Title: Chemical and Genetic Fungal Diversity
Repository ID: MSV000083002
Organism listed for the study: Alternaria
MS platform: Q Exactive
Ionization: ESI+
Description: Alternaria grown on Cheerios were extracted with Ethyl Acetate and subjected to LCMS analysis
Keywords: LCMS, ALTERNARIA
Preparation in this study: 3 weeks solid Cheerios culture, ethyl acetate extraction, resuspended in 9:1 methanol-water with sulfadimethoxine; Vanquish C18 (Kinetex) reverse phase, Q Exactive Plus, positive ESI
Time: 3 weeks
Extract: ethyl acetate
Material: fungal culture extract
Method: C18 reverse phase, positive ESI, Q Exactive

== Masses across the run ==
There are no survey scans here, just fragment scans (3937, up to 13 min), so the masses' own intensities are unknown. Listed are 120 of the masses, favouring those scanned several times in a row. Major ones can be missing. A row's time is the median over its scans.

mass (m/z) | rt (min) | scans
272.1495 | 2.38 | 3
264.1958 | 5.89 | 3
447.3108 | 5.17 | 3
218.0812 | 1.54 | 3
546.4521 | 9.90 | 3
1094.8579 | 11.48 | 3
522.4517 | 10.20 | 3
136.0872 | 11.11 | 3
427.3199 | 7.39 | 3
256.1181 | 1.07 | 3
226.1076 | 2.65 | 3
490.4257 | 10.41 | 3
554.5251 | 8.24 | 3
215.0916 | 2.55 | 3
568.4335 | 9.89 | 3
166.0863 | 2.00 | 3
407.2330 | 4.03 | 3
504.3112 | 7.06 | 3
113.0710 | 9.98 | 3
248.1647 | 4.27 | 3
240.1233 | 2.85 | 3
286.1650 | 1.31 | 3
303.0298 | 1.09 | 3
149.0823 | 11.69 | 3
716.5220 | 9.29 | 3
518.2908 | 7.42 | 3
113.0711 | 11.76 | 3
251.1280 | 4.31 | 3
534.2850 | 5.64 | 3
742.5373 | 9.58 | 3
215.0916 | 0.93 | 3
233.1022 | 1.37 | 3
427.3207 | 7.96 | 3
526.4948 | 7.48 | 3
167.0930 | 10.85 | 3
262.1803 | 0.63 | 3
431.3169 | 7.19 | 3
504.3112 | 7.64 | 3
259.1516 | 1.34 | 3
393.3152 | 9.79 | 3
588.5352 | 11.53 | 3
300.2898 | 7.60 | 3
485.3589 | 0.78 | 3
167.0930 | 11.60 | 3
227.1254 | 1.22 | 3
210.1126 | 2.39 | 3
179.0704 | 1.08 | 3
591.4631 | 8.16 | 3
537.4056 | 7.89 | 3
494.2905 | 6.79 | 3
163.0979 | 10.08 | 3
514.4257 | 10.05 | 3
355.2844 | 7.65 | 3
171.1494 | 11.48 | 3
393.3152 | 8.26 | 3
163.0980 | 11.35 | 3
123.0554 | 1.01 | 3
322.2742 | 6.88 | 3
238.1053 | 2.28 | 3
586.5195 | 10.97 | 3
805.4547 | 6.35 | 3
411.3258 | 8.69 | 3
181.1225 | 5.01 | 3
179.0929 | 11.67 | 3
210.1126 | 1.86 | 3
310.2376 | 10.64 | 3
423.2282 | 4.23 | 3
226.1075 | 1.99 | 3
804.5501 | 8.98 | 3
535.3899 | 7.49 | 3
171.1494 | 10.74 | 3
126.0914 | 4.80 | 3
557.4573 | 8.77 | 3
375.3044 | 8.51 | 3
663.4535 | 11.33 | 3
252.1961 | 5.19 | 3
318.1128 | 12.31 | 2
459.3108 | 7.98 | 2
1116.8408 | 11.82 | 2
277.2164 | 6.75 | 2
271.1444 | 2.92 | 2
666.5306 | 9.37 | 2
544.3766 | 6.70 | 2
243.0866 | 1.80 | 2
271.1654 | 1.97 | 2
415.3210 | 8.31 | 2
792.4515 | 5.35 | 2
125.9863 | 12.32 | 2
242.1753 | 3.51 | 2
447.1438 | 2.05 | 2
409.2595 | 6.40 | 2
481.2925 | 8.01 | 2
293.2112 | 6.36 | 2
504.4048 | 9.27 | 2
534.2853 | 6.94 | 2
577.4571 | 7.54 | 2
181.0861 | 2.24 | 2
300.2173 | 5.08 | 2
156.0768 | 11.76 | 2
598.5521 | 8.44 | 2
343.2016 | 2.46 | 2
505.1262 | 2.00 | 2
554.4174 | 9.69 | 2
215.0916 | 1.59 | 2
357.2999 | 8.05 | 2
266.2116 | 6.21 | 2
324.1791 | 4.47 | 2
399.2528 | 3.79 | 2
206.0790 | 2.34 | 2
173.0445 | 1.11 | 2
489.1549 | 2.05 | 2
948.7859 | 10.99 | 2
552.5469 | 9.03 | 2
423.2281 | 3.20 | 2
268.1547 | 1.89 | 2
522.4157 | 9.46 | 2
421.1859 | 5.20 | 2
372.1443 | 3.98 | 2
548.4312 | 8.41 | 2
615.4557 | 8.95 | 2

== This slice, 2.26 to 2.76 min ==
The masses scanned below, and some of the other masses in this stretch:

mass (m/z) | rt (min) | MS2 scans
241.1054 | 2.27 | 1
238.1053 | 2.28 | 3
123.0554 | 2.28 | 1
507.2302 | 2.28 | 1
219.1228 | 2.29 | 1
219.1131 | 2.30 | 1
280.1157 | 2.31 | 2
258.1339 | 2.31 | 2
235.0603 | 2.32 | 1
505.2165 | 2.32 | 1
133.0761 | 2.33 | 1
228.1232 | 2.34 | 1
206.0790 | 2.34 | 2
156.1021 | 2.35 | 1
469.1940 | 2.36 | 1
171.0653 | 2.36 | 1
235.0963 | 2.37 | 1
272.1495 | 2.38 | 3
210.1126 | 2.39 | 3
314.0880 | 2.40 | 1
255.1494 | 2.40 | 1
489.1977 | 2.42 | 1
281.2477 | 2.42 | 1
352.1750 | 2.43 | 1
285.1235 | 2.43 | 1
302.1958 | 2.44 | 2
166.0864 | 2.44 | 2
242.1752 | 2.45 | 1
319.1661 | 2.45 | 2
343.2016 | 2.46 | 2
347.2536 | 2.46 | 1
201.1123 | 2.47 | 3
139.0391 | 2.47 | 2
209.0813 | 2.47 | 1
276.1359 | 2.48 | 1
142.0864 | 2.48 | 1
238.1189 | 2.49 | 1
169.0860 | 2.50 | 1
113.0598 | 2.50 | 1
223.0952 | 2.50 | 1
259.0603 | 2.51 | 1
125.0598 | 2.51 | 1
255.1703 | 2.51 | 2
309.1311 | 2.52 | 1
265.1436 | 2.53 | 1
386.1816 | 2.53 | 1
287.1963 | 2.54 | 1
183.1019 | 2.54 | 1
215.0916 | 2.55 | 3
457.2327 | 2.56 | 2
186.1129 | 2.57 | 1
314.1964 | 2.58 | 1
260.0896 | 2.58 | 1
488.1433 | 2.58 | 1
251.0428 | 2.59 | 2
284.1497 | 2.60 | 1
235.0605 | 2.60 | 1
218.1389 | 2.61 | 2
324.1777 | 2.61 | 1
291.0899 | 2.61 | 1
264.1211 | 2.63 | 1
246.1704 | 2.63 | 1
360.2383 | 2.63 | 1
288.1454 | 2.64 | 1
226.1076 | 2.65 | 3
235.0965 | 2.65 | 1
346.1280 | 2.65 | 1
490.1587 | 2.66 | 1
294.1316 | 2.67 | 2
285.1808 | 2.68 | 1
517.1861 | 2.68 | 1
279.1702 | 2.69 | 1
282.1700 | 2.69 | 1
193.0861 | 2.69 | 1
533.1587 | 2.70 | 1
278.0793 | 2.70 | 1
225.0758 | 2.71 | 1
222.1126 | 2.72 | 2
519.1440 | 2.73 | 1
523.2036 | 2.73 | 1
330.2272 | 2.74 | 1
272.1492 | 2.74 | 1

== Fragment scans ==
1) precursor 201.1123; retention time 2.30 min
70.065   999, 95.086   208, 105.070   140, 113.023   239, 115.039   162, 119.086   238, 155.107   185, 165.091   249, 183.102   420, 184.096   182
Mass differences fit H2O to 183.102, 2 H2O to 165.091, CH2O2 to 155.107. Small ions: 155.107 C9H15O2+, 115.039 C5H7O3+, 113.023 C5H5O3+, 95.086 C7H11+, 70.065 C4H8N+.

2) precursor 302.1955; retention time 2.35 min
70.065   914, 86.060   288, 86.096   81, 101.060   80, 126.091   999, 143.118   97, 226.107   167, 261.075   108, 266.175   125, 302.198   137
Ion formula C15H28NO5+; adduct and structure open. Estimated probability 0.98.
Peak assignments: m/z 70.065 C4H8N+; m/z 86.060 C4H8NO+; m/z 86.096 C5H12N+; m/z 101.060 C5H9O2+; m/z 126.091 C7H12NO+ loss of C8H16O4; m/z 266.175 C15H24NO3+ loss of 2 H2O; m/z 302.198 C15H28NO5+ (precursor)

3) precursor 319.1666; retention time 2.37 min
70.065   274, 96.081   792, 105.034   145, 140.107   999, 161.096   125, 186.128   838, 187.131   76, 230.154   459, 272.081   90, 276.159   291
Small ions: 140.107 C8H14NO+, 96.081 C6H10N+, 70.065 C4H8N+.

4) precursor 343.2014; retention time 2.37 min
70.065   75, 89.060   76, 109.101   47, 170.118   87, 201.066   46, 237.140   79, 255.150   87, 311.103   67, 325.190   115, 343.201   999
Best ion formula, uncertain: C20H27N2O3+. Estimated probability 0.58.
Peak assignments: m/z 70.065 C4H8N+; m/z 109.101 C8H13+; m/z 170.118 C9H16NO2+ loss of C11H11NO; m/z 201.066 C11H9N2O2+ loss of C9H18O; m/z 237.140 C16H17N2+ loss of C4H10O3; m/z 255.150 C16H19N2O+ loss of C4H8O2; m/z 343.201 C20H27N2O3+ (precursor)

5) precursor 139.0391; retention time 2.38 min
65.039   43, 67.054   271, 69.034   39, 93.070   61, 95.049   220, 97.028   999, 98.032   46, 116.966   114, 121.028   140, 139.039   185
Ion formula C7H7O3+; adduct and structure open. Estimated probability 0.98.
Peak assignments: m/z 65.039 C5H5+ loss of C2H2O3; m/z 67.054 C5H7+ loss of C2O3; m/z 95.049 C6H7O+ loss of CO2; m/z 97.028 C5H5O2+ loss of C2H2O; m/z 121.028 C7H5O2+ loss of H2O; m/z 139.039 C7H7O3+ (precursor)

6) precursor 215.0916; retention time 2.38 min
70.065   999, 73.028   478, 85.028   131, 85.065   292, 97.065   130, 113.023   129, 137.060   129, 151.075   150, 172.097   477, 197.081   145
Mass differences fit H2O to 197.081, CH2O2 + H2O to 151.075. Small ions: 137.060 C8H9O2+, 113.023 C5H5O3+, 97.065 C6H9O+, 85.065 C5H9O+, 85.028 C4H5O2+, 73.028 C3H5O2+, 70.065 C4H8N+.

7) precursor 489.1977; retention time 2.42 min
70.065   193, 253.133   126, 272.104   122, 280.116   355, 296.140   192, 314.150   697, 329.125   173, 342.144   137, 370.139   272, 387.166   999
Small ions: 70.065 C4H8N+.

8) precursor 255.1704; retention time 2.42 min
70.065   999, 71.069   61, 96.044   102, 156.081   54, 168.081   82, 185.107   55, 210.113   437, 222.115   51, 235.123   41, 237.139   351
Ion C13H23N2O3+, likely [M+NH4]+ of C13H19NO3; structure open. Estimated probability 0.77.
Peak assignments: m/z 70.065 C4H8N+ loss of C9H15NO3; m/z 96.044 C5H6NO+ loss of C8H17NO2; m/z 156.081 C11H10N+; m/z 185.107 C12H13N2+; m/z 210.113 C11H16NO3+ loss of C2H7N

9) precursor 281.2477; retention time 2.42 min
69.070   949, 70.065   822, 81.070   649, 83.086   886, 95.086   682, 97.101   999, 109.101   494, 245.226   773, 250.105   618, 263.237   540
Mass differences fit H2O to 263.237, 2 H2O to 245.226. Small ions: 109.101 C8H13+, 97.101 C7H13+, 95.086 C7H11+, 83.086 C6H11+, 81.070 C6H9+, 70.065 C4H8N+, 69.070 C5H9+.

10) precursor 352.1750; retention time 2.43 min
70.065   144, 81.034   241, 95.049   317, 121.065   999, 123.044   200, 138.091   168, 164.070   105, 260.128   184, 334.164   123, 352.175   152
Ion C18H26NO6+, likely [M+H]+ of C18H25NO6; structure open. Estimated probability 0.91. Likely class: Phenols.
Peak assignments: m/z 70.065 C4H8N+; m/z 81.034 C5H5O+; m/z 95.049 C6H7O+; m/z 121.065 C8H9O+; m/z 123.044 C7H7O2+; m/z 138.091 C8H12NO+; m/z 164.070 C9H10NO2+ loss of C9H16O4; m/z 260.128 C15H18NO3+ loss of C3H8O3; m/z 334.164 C18H24NO5+ loss of H2O; m/z 352.175 C18H26NO6+ (precursor)
Candidates for C18H25NO6 [M+H]+, with the chance of each: 0.21 CC(O)C(O)C(O)C(O)C=CC=CC(=O)NCCc1ccc(O)cc1 (in silico); 0.79 not listed

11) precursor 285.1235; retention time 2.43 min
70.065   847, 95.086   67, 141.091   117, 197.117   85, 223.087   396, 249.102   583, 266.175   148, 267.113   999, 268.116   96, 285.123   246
Ion C16H17N2O3+, likely [M+H]+ of C16H16N2O3; structure open. Estimated probability 0.98.
Peak assignments: m/z 70.065 C4H8N+; m/z 95.086 C7H11+ loss of C9H6N2O3; m/z 141.091 C8H13O2+ loss of C8H4N2O; m/z 223.087 C14H11N2O+ loss of C2H6O2; m/z 249.102 C16H13N2O+ loss of 2 H2O; m/z 267.113 C16H15N2O2+ loss of H2O; m/z 285.123 C16H17N2O3+ (precursor)

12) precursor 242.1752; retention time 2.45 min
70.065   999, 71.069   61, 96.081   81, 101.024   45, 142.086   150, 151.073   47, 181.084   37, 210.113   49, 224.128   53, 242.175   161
Ion C13H24NO3+, likely [M+H]+ of C13H23NO3; structure open. Estimated probability 0.90.
Peak assignments: m/z 70.065 C4H8N+ loss of C9H16O3; m/z 96.081 C6H10N+ loss of C7H14O3; m/z 101.024 C4H5O3+ loss of C9H19N; m/z 142.086 C7H12NO2+ loss of C6H12O; m/z 242.175 C13H24NO3+ (precursor)

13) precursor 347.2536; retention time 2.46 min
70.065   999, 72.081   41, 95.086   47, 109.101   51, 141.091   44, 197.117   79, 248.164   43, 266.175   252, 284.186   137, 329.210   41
Small ions: 109.101 C8H13+, 70.065 C4H8N+. Ranked ion formulas (unconfirmed): C17H35N2O5+ 0.20.

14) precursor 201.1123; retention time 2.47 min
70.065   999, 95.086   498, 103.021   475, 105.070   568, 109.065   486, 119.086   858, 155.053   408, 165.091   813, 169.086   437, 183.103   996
Mass differences fit H2O to 183.103, CH4O to 169.086, 2 H2O to 165.091. Small ions: 169.086 C9H13O3+, 109.065 C7H9O+, 95.086 C7H11+, 70.065 C4H8N+.

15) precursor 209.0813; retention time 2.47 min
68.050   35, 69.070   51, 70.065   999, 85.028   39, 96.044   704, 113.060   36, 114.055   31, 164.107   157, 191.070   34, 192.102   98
Small ions: 70.065 C4H8N+, 69.070 C5H9+.

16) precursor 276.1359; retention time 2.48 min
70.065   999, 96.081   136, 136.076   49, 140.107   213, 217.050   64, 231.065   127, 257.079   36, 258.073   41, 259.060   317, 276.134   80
Small ions: 140.107 C8H14NO+, 96.081 C6H10N+, 70.065 C4H8N+.

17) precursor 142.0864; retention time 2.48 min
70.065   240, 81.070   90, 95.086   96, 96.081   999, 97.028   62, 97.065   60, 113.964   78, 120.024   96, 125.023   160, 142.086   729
Ion formula C7H12NO2+; adduct and structure open. Estimated probability 1.00.
Peak assignments: m/z 70.065 C4H8N+ loss of C3H4O2; m/z 81.070 C6H9+ loss of CH3NO2; m/z 96.081 C6H10N+ loss of CH2O2; m/z 97.028 C5H5O2+ loss of C2H7N; m/z 97.065 C6H9O+ loss of CH3NO; m/z 142.086 C7H12NO2+ (precursor)

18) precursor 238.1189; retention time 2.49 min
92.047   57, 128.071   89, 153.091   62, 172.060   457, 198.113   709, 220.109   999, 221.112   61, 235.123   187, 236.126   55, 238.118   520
Best ion formula, uncertain: C11H16N3O3+. A better scan would help confirm this. Estimated probability 0.76.
Peak assignments: m/z 128.071 C6H10NO2+ loss of C5H6N2O; m/z 153.091 C9H13O2+ loss of C2H3N3O; m/z 198.113 C10H16NO3+ loss of CN2; m/z 220.109 C11H14N3O2+ loss of H2O; m/z 238.118 C11H16N3O3+ (precursor)

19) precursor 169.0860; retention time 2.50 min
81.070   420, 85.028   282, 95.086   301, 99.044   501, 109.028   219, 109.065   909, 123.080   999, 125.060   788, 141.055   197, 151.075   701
Ion formula C9H13O3+; adduct and structure open. Estimated probability 1.00.
Peak assignments: m/z 81.070 C6H9+ loss of C3H4O3; m/z 85.028 C4H5O2+ loss of C5H8O; m/z 95.086 C7H11+ loss of C2H2O3; m/z 99.044 C5H7O2+ loss of C4H6O; m/z 109.028 C6H5O2+ loss of C3H8O; m/z 109.065 C7H9O+ loss of C2H4O2; m/z 123.080 C8H11O+ loss of CH2O2; m/z 125.060 C7H9O2+ loss of C2H4O; m/z 141.055 C7H9O3+ loss of C2H4; m/z 151.075 C9H11O2+ loss of H2O

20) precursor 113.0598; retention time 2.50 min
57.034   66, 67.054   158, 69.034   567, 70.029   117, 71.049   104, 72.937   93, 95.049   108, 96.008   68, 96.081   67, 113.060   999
Ion formula C6H9O2+; adduct and structure open. Estimated probability 1.00.
Peak assignments: m/z 57.034 C3H5O+ loss of C3H4O; m/z 67.054 C5H7+ loss of CH2O2; m/z 69.034 C4H5O+ loss of C2H4O; m/z 71.049 C4H7O+ loss of C2H2O; m/z 95.049 C6H7O+ loss of H2O; m/z 113.060 C6H9O2+ (precursor)
Candidates for C6H10O3 [M+H-H2O]+, with the chance of each: 0.14 (Hydroxyethyl)methacrylate, C=C(C)C(=O)OCCO; 0.86 not listed

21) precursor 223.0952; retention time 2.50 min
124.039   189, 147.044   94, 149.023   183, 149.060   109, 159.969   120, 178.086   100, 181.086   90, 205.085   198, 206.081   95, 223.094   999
Mass differences fit H2O to 205.085, C2H2O to 181.086.

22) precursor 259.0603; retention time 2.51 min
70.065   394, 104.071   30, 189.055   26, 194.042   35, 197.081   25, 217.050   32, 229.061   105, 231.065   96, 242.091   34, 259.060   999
Mass differences fit CO to 231.065. Small ions: 104.071 C4H10NO2+, 70.065 C4H8N+.

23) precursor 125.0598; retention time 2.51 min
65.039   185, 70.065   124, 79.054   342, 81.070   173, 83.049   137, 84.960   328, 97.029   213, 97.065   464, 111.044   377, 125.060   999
Mass differences fit CO to 97.065, C2H4 to 97.029, CH2O2 to 79.054, C2H4O2 to 65.039. Small ions: 111.044 C6H7O2+, 97.065 C6H9O+, 97.029 C5H5O2+, 83.049 C5H7O+, 81.070 C6H9+, 79.054 C6H7+, 65.039 C5H5+.

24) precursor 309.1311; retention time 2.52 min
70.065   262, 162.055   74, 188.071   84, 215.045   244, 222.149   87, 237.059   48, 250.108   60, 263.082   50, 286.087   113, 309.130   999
Small ions: 70.065 C4H8N+.

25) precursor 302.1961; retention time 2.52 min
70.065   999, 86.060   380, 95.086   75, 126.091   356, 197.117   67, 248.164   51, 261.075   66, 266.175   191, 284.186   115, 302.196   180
Ion formula C15H28NO5+; adduct and structure open. Estimated probability 0.98.
Peak assignments: m/z 70.065 C4H8N+; m/z 86.060 C4H8NO+; m/z 95.086 C7H11+; m/z 126.091 C7H12NO+ loss of C8H16O4; m/z 197.117 C11H17O3+ loss of C4H11NO2; m/z 248.164 C15H22NO2+ loss of 3 H2O; m/z 266.175 C15H24NO3+ loss of 2 H2O; m/z 284.186 C15H26NO4+ loss of H2O; m/z 302.196 C15H28NO5+ (precursor)

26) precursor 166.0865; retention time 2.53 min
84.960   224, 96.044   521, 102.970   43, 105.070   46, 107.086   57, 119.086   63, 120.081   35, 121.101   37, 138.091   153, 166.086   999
Ion formula C9H12NO2+; adduct and structure open. Estimated probability 0.98.
Peak assignments: m/z 96.044 C5H6NO+ loss of C4H6O; m/z 105.070 C8H9+ loss of CH3NO2; m/z 107.086 C8H11+ loss of CHNO2; m/z 120.081 C8H10N+ loss of CH2O2; m/z 138.091 C8H12NO+ loss of CO; m/z 166.086 C9H12NO2+ (precursor)

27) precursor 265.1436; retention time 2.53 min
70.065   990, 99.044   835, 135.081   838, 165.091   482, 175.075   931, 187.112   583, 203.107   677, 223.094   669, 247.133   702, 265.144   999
Mass differences fit H2O to 247.133. Small ions: 165.091 C10H13O2+, 135.081 C9H11O+, 99.044 C5H7O2+, 70.065 C4H8N+.

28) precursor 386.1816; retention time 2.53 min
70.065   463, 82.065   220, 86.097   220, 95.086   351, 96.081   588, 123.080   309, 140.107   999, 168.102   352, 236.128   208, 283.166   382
Ranked ion formulas (unconfirmed): C18H28NO8+ 0.81. Under C18H28NO8+: fragment formulas: 236.128 C13H18NO3+, 168.102 C9H14NO2+, 123.080 C8H11O+, 95.086 C7H11+.

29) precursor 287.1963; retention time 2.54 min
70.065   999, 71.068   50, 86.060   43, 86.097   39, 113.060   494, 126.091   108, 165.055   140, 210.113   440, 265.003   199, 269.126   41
Small ions: 126.091 C7H12NO+, 113.060 C6H9O2+, 70.065 C4H8N+. Ranked ion formulas (unconfirmed): C14H27N2O4+ 0.22.

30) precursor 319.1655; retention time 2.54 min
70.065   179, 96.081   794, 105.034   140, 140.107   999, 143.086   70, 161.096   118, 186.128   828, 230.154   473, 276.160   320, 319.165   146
Best ion formula, uncertain: C17H23N2O4+. Another ion of the same compound would help confirm this. Estimated probability 0.53.
Peak assignments: m/z 70.065 C4H8N+; m/z 96.081 C6H10N+; m/z 105.034 C7H5O+; m/z 140.107 C8H14NO+ loss of C9H9NO3; m/z 143.086 C11H11+ loss of C6H12N2O4; m/z 161.096 C11H13O+ loss of C6H10N2O3; m/z 186.128 C13H16N+ loss of C4H7NO4; m/z 230.154 C15H20NO+ loss of C2H3NO3; m/z 276.160 C16H22NO3+ loss of HNCO; m/z 319.165 C17H23N2O4+ (precursor)

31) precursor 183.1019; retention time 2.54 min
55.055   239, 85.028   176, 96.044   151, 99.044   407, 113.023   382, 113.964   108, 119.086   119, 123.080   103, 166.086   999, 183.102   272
Ion C10H15O3+, likely [M+H]+ of C10H14O3; structure open. Estimated probability 0.71.
Peak assignments: m/z 55.055 C4H7+ loss of C6H8O3; m/z 85.028 C4H5O2+ loss of C6H10O; m/z 99.044 C5H7O2+ loss of C5H8O; m/z 113.023 C5H5O3+ loss of C5H10; m/z 119.086 C9H11+ loss of CH2O2 + H2O; m/z 123.080 C8H11O+ loss of C2H4O2; m/z 183.102 C10H15O3+ (precursor)

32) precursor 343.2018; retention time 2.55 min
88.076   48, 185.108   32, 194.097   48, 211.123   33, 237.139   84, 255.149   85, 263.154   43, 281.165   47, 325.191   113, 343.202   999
Ion C20H27N2O3+, likely [M+H]+ of C20H26N2O3; structure open. Estimated probability 0.97.
Peak assignments: m/z 88.076 C4H10NO+; m/z 185.108 C12H13N2+ loss of C8H14O3; m/z 194.097 C14H12N+ loss of C6H15NO3; m/z 211.123 C14H15N2+ loss of C6H12O3; m/z 237.139 C16H17N2+ loss of C4H10O3; m/z 255.149 C16H19N2O+ loss of C4H8O2; m/z 263.154 C18H19N2+; m/z 281.165 C18H21N2O+ loss of C2H6O2; m/z 325.191 C20H25N2O2+ loss of H2O; m/z 343.202 C20H27N2O3+ (precursor)

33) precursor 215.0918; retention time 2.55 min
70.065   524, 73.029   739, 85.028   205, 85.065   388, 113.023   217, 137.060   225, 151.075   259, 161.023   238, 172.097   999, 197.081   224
Mass differences fit H2O to 197.081, CH2O2 + H2O to 151.075. Small ions: 137.060 C8H9O2+, 113.023 C5H5O3+, 85.065 C5H9O+, 85.028 C4H5O2+, 73.029 C3H5O2+, 70.065 C4H8N+.

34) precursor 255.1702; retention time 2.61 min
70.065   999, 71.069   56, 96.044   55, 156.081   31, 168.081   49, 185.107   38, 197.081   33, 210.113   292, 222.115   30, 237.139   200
Ion C13H23N2O3+, likely [M+NH4]+ of C13H19NO3; structure open. Estimated probability 0.77.
Peak assignments: m/z 70.065 C4H8N+ loss of C9H15NO3; m/z 96.044 C5H6NO+ loss of C8H17NO2; m/z 210.113 C11H16NO3+ loss of C2H7N

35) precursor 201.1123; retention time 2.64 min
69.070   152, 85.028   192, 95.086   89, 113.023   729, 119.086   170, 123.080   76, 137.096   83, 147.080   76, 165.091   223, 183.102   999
Ion formula C10H17O4+; adduct and structure open. Estimated probability 1.00.
Peak assignments: m/z 69.070 C5H9+ loss of C5H8O4; m/z 85.028 C4H5O2+ loss of C6H12O2; m/z 95.086 C7H11+ loss of C3H6O4; m/z 113.023 C5H5O3+ loss of C5H12O; m/z 119.086 C9H11+; m/z 123.080 C8H11O+ loss of C2H6O3; m/z 137.096 C9H13O+ loss of CH2O2 + H2O; m/z 147.080 C10H11O+ loss of 3 H2O; m/z 165.091 C10H13O2+ loss of 2 H2O; m/z 183.102 C10H15O3+ loss of H2O

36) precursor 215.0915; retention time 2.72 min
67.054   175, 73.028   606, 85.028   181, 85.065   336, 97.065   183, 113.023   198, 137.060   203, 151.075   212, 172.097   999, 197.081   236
Mass differences fit H2O to 197.081, CH2O2 + H2O to 151.075. Small ions: 137.060 C8H9O2+, 113.023 C5H5O3+, 97.065 C6H9O+, 85.065 C5H9O+, 85.028 C4H5O2+, 73.028 C3H5O2+, 67.054 C5H7+.

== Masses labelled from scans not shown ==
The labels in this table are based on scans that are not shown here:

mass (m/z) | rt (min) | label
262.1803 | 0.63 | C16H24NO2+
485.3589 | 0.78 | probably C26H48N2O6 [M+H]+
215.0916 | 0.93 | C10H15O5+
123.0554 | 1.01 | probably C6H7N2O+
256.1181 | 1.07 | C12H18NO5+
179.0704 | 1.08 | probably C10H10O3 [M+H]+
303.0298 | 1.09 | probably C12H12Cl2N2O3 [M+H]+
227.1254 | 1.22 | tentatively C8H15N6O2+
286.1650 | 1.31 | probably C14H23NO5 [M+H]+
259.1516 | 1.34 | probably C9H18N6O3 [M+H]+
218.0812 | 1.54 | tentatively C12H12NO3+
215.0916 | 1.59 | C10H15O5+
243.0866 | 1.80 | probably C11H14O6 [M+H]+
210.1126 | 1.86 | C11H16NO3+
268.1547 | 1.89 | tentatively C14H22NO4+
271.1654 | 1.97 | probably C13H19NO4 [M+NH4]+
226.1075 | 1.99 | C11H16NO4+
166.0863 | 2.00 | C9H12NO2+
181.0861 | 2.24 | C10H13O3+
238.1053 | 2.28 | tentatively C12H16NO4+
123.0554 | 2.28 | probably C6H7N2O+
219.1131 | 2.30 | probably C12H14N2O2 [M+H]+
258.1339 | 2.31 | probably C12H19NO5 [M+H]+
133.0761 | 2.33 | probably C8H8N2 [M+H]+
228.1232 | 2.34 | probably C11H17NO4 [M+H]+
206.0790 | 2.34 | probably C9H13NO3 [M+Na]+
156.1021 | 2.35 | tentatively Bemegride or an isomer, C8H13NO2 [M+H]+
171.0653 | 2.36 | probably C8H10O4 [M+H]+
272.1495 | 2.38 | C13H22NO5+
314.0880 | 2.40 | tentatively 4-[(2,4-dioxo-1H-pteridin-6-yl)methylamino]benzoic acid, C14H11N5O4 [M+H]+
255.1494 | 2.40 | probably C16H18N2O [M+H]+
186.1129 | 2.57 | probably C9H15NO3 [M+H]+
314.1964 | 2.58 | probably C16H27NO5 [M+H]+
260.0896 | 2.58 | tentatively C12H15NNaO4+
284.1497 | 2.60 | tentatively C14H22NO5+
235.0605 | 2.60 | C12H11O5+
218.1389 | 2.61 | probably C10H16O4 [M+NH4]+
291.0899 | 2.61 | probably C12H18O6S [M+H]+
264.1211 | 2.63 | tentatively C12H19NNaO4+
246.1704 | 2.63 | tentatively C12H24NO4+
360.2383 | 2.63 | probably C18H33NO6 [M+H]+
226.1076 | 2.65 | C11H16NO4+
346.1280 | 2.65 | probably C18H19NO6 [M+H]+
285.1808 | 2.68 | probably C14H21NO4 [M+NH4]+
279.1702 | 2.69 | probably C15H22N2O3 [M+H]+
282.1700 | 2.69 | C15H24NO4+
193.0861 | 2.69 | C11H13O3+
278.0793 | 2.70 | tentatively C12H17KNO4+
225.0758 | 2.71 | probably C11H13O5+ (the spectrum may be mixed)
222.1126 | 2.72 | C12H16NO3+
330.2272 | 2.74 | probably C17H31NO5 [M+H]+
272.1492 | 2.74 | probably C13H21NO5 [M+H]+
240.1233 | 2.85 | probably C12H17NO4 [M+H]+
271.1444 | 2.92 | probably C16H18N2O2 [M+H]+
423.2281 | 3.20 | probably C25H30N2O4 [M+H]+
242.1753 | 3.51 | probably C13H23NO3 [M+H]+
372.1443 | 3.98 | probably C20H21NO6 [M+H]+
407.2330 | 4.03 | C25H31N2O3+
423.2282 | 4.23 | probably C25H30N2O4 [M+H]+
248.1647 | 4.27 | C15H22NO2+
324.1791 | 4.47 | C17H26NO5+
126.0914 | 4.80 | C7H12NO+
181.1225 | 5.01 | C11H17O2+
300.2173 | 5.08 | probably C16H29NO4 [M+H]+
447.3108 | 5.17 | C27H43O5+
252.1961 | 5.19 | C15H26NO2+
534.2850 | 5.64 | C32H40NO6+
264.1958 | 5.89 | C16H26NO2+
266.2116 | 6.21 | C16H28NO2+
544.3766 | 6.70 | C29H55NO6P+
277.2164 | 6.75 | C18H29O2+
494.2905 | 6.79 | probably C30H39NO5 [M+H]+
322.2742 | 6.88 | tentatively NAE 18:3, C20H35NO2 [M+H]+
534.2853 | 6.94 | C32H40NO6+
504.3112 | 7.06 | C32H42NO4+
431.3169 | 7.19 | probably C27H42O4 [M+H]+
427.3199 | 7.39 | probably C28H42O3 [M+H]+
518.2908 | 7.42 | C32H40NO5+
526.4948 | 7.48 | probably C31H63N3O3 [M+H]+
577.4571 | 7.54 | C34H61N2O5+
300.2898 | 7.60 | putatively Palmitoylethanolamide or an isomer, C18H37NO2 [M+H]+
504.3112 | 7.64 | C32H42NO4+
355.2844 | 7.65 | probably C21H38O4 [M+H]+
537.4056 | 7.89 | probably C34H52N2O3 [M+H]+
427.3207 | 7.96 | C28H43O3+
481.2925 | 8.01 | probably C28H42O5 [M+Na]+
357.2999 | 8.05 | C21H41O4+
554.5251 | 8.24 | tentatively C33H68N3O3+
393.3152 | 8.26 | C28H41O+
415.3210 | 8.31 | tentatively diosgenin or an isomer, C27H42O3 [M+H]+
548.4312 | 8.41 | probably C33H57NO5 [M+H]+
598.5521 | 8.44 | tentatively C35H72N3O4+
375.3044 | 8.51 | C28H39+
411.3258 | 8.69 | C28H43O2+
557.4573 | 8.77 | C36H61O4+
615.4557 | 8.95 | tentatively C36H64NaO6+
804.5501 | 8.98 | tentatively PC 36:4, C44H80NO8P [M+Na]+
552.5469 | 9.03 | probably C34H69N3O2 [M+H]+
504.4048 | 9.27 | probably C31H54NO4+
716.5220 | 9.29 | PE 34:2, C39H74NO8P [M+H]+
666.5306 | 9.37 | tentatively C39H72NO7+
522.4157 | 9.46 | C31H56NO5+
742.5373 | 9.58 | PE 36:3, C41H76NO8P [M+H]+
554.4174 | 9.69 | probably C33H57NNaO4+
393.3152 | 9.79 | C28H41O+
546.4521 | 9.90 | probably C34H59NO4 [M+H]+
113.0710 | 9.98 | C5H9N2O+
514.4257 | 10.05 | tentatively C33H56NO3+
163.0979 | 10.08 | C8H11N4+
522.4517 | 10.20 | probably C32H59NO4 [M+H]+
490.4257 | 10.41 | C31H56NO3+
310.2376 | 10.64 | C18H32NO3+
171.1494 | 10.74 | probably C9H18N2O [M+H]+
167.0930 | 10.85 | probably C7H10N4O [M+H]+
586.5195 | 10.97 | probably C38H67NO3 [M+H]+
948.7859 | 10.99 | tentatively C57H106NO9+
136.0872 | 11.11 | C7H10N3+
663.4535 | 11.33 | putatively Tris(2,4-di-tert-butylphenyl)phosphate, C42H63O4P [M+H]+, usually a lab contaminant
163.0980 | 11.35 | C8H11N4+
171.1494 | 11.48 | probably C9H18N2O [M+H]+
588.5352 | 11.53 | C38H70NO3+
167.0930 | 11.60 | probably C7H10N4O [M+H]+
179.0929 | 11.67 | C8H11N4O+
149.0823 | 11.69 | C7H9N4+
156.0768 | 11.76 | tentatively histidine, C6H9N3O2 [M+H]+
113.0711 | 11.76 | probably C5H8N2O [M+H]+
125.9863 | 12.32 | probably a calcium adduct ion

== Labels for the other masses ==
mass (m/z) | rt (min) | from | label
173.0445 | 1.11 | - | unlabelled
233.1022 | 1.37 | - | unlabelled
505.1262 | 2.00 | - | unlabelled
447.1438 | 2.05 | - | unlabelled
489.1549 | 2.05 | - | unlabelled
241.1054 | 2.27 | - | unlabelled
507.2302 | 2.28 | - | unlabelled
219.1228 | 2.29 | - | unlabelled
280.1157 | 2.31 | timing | probably [M+Na]+ of the molecule that gives 258.1339 (C12H19NO5)
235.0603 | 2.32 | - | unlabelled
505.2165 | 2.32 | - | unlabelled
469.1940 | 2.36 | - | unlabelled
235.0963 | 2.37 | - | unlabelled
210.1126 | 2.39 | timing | probably [M+H-H2O]+ of the molecule that gives 228.1232 (C11H17NO4)
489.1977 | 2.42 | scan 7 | unlabelled
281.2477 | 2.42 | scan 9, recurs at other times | unlabelled (perhaps background, or a peak's tail)
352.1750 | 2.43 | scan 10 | probably C18H25NO6 [M+H]+
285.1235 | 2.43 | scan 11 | probably C16H16N2O3 [M+H]+
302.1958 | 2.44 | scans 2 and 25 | C15H28NO5+
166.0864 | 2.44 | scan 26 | C9H12NO2+
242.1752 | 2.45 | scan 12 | probably C13H23NO3 [M+H]+
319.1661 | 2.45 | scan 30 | tentatively C17H23N2O4+
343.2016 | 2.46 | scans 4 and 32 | probably C20H26N2O3 [M+H]+
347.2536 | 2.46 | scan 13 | unlabelled
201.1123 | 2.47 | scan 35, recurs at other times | C10H17O4+ (perhaps background, or a peak's tail)
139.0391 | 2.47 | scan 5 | C7H7O3+
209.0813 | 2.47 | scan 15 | unlabelled
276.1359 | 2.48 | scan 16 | unlabelled
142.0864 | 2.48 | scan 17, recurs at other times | C7H12NO2+ (perhaps background, or a peak's tail)
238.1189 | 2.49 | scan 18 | tentatively C11H16N3O3+
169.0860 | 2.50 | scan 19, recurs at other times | C9H13O3+ (perhaps background, or a peak's tail)
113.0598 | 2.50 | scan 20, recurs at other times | C6H9O2+ (perhaps background, or a peak's tail)
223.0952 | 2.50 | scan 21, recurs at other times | unlabelled (perhaps background, or a peak's tail)
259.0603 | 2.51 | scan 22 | unlabelled
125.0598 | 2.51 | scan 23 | unlabelled
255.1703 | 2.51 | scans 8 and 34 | probably C13H19NO3 [M+NH4]+
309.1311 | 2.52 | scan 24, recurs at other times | unlabelled (perhaps background, or a peak's tail)
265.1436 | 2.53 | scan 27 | unlabelled
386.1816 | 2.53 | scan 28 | unlabelled
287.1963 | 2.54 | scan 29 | unlabelled
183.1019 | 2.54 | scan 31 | probably C10H14O3 [M+H]+
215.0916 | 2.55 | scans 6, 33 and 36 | unlabelled
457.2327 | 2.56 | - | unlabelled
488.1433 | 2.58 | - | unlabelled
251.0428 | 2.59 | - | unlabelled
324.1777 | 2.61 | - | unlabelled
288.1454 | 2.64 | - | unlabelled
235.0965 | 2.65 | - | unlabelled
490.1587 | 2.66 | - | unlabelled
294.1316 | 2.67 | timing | probably [M+Na]+ of the molecule that gives 272.1492 (C13H21NO5)
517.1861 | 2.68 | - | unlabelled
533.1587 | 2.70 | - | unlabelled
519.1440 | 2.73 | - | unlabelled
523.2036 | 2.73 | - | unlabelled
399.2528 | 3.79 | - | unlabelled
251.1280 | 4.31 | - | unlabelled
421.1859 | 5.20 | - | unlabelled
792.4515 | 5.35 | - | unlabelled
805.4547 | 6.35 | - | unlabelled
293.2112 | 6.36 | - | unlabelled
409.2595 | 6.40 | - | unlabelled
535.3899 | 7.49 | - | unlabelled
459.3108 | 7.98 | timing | probably [M+H]+ of the molecule that gives 481.2925 (C28H42O5)
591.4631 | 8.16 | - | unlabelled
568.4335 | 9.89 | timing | probably [M+Na]+ of the molecule that gives 546.4521 (C34H59NO4)
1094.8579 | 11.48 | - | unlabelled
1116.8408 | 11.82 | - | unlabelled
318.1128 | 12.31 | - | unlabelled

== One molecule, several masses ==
- At 2.31 min, 2 masses probably come from one molecule, C12H19NO5: 258.1339 [M+H]+ and 280.1157 [M+Na]+.
- At 2.34 min, 2 masses probably come from one molecule, C11H17NO4: 228.1232 [M+H]+ and 210.1126 [M+H-H2O]+.
- At 2.74 min, 2 masses probably come from one molecule, C13H21NO5: 272.1492 [M+H]+ and 294.1316 [M+Na]+.
- At 8.01 min, 2 masses probably come from one molecule, C28H42O5: 481.2925 [M+Na]+ and 459.3108 [M+H]+.
- At 9.90 min, 2 masses probably come from one molecule, C34H59NO4: 546.4521 [M+H]+ and 568.4335 [M+Na]+.